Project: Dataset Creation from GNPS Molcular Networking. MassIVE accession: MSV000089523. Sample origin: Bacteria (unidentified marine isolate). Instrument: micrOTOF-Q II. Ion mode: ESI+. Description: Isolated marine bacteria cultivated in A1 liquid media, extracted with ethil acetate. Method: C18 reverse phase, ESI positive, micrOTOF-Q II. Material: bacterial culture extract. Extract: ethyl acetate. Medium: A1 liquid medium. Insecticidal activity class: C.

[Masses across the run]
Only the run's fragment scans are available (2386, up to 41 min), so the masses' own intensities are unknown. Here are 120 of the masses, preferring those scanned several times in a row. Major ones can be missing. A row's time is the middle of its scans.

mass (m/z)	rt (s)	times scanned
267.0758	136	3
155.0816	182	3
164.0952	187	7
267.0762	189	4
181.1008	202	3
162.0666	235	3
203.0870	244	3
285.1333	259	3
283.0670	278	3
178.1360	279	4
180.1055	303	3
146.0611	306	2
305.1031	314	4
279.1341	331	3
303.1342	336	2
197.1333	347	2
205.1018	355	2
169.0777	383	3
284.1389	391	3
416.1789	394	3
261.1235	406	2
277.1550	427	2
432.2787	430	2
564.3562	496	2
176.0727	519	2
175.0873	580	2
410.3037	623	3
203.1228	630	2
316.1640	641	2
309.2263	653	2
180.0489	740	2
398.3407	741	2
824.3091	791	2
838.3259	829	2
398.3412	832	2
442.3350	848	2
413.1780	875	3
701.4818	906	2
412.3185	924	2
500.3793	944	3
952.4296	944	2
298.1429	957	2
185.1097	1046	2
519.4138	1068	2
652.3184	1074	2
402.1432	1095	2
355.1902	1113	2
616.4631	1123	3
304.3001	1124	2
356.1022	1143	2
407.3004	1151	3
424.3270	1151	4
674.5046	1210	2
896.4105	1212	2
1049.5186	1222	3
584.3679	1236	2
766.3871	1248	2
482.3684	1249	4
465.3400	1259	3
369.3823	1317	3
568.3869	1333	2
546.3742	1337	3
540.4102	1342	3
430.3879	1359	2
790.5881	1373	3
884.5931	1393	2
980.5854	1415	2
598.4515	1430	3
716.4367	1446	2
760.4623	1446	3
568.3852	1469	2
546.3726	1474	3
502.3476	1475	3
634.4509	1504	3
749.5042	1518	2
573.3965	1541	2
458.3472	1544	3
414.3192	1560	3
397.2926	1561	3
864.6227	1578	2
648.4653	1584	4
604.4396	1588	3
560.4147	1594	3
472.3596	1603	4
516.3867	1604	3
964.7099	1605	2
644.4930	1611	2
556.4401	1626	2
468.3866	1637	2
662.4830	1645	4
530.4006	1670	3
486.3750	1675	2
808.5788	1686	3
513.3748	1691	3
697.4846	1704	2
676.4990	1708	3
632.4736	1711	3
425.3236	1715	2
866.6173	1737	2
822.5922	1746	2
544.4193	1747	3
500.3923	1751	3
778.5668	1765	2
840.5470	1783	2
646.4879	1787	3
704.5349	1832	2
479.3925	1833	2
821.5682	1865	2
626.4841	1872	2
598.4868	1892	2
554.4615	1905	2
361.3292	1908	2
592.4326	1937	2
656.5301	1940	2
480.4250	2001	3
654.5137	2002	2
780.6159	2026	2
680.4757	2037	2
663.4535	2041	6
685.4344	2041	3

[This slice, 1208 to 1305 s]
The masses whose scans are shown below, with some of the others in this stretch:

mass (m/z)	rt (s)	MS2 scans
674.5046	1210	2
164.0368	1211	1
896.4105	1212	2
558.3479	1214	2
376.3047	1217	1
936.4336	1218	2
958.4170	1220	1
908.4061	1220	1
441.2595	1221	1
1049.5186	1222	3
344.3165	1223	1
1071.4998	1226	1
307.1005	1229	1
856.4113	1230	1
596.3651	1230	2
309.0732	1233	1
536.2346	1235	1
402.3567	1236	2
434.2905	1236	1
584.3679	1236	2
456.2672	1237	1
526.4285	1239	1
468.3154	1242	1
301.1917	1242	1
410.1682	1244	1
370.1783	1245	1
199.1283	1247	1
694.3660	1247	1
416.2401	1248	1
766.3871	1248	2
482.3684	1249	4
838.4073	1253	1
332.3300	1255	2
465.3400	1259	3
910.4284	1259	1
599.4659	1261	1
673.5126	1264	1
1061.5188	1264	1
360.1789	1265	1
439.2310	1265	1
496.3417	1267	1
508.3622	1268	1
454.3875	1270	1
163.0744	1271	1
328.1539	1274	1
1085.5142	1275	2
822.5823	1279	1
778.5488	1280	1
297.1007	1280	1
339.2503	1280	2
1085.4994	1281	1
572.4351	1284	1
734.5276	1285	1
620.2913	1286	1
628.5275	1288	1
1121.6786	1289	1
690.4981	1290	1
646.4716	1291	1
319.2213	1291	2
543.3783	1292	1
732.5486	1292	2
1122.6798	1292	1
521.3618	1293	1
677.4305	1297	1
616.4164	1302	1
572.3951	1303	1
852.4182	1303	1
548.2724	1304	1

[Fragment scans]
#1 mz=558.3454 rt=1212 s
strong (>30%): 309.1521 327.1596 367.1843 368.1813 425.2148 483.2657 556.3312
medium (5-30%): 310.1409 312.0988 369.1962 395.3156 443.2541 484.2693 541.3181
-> Mass differences fit NH3 to 541.3181. Formula: undetermined. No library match.

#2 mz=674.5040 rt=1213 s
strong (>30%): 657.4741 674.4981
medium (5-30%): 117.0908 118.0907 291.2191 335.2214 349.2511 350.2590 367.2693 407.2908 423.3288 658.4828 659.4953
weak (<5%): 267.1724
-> Mass differences fit NH3 to 657.4741. Tentative formulas, best first: C37H74NO5P2+, score 0.12. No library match.

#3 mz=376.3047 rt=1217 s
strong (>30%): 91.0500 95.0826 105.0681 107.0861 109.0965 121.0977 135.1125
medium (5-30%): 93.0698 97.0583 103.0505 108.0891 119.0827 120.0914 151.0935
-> Small ions: 107.0861 C8H11+. Formula: undetermined. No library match.

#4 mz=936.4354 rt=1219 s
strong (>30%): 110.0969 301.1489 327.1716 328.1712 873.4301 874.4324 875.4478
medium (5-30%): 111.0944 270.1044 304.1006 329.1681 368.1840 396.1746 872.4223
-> Mass differences fit CH2O2 + H2O to 872.4223. Small ions: 110.0969 C7H12N+. Formula: undetermined. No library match.

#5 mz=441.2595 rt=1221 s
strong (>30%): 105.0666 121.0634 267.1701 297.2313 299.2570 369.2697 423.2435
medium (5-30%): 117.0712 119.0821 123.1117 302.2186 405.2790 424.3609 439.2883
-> Mass differences fit H2O to 423.2435, HCl to 405.2790. Formula: undetermined. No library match.

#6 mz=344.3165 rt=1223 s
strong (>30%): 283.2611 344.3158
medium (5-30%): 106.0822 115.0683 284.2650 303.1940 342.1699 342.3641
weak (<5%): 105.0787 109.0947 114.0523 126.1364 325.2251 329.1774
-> Best ion formula, uncertain: C20H42NO3+.
Peak formulas, by exact mass:
283.2611: C18H35O2+ loss of C2H7NO
344.3158: C20H42NO3+ (precursor)

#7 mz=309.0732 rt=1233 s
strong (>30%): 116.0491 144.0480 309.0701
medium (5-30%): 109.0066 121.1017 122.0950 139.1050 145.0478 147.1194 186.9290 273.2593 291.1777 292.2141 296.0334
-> Small ions: 121.1017 C9H13+. Formula: undetermined. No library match.

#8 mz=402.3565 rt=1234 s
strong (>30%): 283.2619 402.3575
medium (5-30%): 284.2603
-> Tentatively 2-hexadecanoyloxyethyl-bis(2-hydroxyethyl)-methylazanium, CCCCCCCCCCCCCCCC(=O)OCC[N+](C)(CCO)CCO or a related isomer (C23H48NO4, [M]+).
Peak formulas, by exact mass:
283.2619: C18H35O2+
284.2603: C17H34NO2+
402.3575: C23H48NO4+ (precursor)

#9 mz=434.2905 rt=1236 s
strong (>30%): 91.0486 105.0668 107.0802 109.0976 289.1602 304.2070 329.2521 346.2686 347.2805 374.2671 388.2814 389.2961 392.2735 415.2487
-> Best ion formula, uncertain: C25H40NO5+.

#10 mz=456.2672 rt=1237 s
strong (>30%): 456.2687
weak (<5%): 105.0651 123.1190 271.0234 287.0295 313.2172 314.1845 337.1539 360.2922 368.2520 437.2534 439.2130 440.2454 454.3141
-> Best ion formula, uncertain: C25H39NNaO5+. This ion alone may not settle the call.

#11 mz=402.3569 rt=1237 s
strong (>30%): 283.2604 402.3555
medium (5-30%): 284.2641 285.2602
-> Best ion formula, uncertain: C23H48NO4+. A better scan would help confirm this.
Peak formulas, by exact mass:
283.2604: C18H35O2+
402.3555: C23H48NO4+ (precursor)
Chance of each structure for C23H48NO4 [M]+:
2-hexadecanoyloxyethyl-bis(2-hydroxyethyl)-methylazanium, CCCCCCCCCCCCCCCC(=O)OCC[N+](C)(CCO)CCO: 21%
something else: 79%

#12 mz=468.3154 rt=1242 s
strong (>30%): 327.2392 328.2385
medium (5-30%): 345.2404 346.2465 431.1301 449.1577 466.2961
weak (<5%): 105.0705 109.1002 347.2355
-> Tentative formulas, best first: C26H46NO4S+, score 0.28. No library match.

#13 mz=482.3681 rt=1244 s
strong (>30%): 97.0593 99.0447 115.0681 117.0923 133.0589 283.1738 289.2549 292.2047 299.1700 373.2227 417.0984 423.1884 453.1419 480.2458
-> Small ions: 117.0923 C6H13O2+. Formula: undetermined. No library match.

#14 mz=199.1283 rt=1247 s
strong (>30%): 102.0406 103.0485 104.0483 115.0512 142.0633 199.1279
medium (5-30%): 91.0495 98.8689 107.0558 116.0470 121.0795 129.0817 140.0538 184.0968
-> Mass differences fit C3H9N to 140.0538, C6H6 to 121.0795. Formula: undetermined. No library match.

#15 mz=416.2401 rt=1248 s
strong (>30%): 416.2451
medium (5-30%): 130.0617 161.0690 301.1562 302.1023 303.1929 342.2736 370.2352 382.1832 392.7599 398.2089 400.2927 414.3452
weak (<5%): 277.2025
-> Mass differences fit CH2O2 to 370.2352. Formula: undetermined. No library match.

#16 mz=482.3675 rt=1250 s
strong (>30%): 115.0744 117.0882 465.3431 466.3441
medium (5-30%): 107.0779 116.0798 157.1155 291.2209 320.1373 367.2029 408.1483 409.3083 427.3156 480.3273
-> Formula: undetermined. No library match.

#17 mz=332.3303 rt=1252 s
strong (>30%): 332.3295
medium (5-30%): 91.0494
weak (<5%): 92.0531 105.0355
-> Best ion formula, uncertain: C23H42N+.

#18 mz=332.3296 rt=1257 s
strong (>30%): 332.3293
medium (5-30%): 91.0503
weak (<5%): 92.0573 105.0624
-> Best ion formula, uncertain: C23H42N+.

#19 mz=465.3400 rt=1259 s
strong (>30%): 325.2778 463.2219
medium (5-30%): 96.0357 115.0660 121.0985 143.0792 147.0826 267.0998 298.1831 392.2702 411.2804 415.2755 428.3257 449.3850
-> Formula: undetermined. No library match.

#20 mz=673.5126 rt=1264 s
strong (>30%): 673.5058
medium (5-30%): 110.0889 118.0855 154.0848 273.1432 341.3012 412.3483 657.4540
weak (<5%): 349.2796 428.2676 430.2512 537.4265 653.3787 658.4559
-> Small ions: 118.0855 C5H12NO2+. Formula: undetermined. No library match.

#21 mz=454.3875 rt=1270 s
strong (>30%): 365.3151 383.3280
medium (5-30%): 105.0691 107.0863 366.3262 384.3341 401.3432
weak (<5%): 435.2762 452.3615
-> Best ion formula, uncertain: C27H52NO4+. Class: Steroids and steroid derivatives.
Peak formulas, by exact mass:
105.0691: C8H9+
107.0863: C8H11+
365.3151: C27H41+
383.3280: C27H43O+
401.3432: C27H45O2+ loss of 2 H2O + NH3
Chance of each structure for C27H48O4 [M+NH4]+:
Cholestane-3,7,12,25-tetrol, CC(CCCC(C)(C)O)C1CCC2C3C(O)CC4CC(O)CCC4(C)C3CC(O)C12C: 8%
5beta-Cholestane-3alpha,7alpha,12alpha,23-tetrol, CC(C)CC(O)CC(C)C1CCC2C3C(O)CC4CC(O)CCC4(C)C3CC(O)C12C: 5%
5beta-cholestane-3alpha,7alpha,12alpha,24-tetrol, CC(C)C(O)CCC(C)C1CCC2C3C(O)CC4CC(O)CCC4(C)C3CC(O)C12C: 4%
5beta-cholestane-3alpha,7alpha,12alpha,26-tetrol, CC(CO)CCCC(C)C1CCC2C3C(O)CC4CC(O)CCC4(C)C3CC(O)C12C: 3%
something else: 80%

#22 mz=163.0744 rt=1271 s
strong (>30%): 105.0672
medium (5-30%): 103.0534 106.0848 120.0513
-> Best ion formula, uncertain: C10H11O2+. Some main peaks are unassigned, so the spectrum may be mixed.

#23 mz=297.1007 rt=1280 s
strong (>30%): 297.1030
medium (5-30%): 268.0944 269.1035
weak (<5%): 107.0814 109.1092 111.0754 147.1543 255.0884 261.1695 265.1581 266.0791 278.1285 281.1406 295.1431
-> Mass differences fit CO to 269.1035, C2H2O to 255.0884. Formula: undetermined. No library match.

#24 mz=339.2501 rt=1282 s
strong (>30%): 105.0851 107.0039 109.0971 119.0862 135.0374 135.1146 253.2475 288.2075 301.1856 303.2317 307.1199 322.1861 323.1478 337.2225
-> Mass differences fit C3H2O3 to 253.2475. Formula: undetermined. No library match.

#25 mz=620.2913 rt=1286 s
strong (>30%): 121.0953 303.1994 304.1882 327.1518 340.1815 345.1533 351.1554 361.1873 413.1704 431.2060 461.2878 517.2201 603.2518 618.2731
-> Small ions: 121.0953 C4H13N2O2+. Formula: undetermined. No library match.

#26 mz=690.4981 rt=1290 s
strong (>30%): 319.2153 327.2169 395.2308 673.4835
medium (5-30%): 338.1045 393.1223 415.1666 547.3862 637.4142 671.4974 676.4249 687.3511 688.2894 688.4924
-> Tentative formulas, best first: C40H68NO8+, score 0.11. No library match.

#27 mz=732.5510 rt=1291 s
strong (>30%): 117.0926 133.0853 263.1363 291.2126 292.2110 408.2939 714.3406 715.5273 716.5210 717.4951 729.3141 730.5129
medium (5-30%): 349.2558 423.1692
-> Tentative formulas, best first: C40H79NO8P+, score 0.41. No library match.

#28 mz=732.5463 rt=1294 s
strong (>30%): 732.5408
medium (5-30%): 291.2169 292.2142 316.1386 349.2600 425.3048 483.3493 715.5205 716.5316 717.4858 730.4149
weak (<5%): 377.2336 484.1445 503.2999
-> Mass differences fit NH3 to 715.5205. Tentative formulas, best first: C42H74N3O7+, score 0.10. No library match.

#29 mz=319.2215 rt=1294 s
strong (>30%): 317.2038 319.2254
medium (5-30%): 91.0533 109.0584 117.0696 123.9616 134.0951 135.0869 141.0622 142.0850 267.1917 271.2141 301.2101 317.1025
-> Mass differences fit H2O to 301.2101. Tentative formulas, best first: C15H31N2O5+, score 0.85. The first would be C15H30N2O5 as [M+H]+. Assuming C15H31N2O5+: fragments: 301.2101 C15H29N2O4+, 267.1917 C11H27N2O5+, 142.0850 C7H12NO2+, 134.0951 C9H12N+, 117.0696 C9H9+, 109.0584 C2H9N2O3+, 91.0533 C7H7+. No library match.

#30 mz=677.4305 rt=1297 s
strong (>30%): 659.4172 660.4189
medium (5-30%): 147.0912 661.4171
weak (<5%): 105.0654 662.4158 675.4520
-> Mass differences fit H2O to 659.4172. Tentative formulas, best first: C44H57N2O4+, score 0.09. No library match.

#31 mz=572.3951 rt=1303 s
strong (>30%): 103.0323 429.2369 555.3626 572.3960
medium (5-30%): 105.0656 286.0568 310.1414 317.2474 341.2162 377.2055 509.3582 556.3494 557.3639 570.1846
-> Mass differences fit NH3 to 555.3626. Formula: undetermined. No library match.

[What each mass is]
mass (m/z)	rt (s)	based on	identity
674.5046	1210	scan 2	unassigned
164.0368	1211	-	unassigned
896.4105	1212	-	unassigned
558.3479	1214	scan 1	unassigned
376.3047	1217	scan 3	unassigned
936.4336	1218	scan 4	unassigned
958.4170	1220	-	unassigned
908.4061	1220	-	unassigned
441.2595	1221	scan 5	unassigned
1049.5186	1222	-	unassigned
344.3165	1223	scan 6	tentatively C20H42NO3+
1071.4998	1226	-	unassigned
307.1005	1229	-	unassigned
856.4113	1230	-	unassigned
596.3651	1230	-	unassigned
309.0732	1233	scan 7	unassigned
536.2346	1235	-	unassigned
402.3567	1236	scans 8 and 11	tentatively 2-hexadecanoyloxyethyl-bis(2-hydroxyethyl)-methylazanium or an isomer, C23H48NO4 [M]+, usually a lab contaminant
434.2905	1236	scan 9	tentatively C25H40NO5+
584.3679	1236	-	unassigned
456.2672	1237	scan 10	tentatively C25H39NNaO5+
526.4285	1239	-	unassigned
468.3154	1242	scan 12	unassigned
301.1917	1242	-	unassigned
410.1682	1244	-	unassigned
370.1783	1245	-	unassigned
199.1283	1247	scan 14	unassigned
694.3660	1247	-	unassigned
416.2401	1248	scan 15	unassigned
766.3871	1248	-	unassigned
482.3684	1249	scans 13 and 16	unassigned
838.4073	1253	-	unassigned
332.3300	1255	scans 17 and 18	tentatively C23H42N+
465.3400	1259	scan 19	unassigned
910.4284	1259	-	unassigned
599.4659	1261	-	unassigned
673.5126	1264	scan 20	unassigned
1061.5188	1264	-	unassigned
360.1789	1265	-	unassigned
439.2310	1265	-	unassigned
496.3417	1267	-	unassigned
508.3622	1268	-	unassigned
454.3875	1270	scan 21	tentatively C27H52NO4+
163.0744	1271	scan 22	tentatively C10H11O2+ (the spectrum may be mixed)
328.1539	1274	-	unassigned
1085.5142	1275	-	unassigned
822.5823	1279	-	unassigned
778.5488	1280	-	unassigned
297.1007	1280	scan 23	unassigned
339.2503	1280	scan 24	unassigned
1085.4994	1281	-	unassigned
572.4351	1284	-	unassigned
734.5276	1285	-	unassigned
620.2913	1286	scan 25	unassigned
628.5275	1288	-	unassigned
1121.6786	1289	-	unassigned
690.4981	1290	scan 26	unassigned
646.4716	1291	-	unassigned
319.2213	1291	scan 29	unassigned
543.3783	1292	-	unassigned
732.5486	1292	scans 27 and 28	unassigned
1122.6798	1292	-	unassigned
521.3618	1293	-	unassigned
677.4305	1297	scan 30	unassigned
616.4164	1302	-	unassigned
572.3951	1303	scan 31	unassigned
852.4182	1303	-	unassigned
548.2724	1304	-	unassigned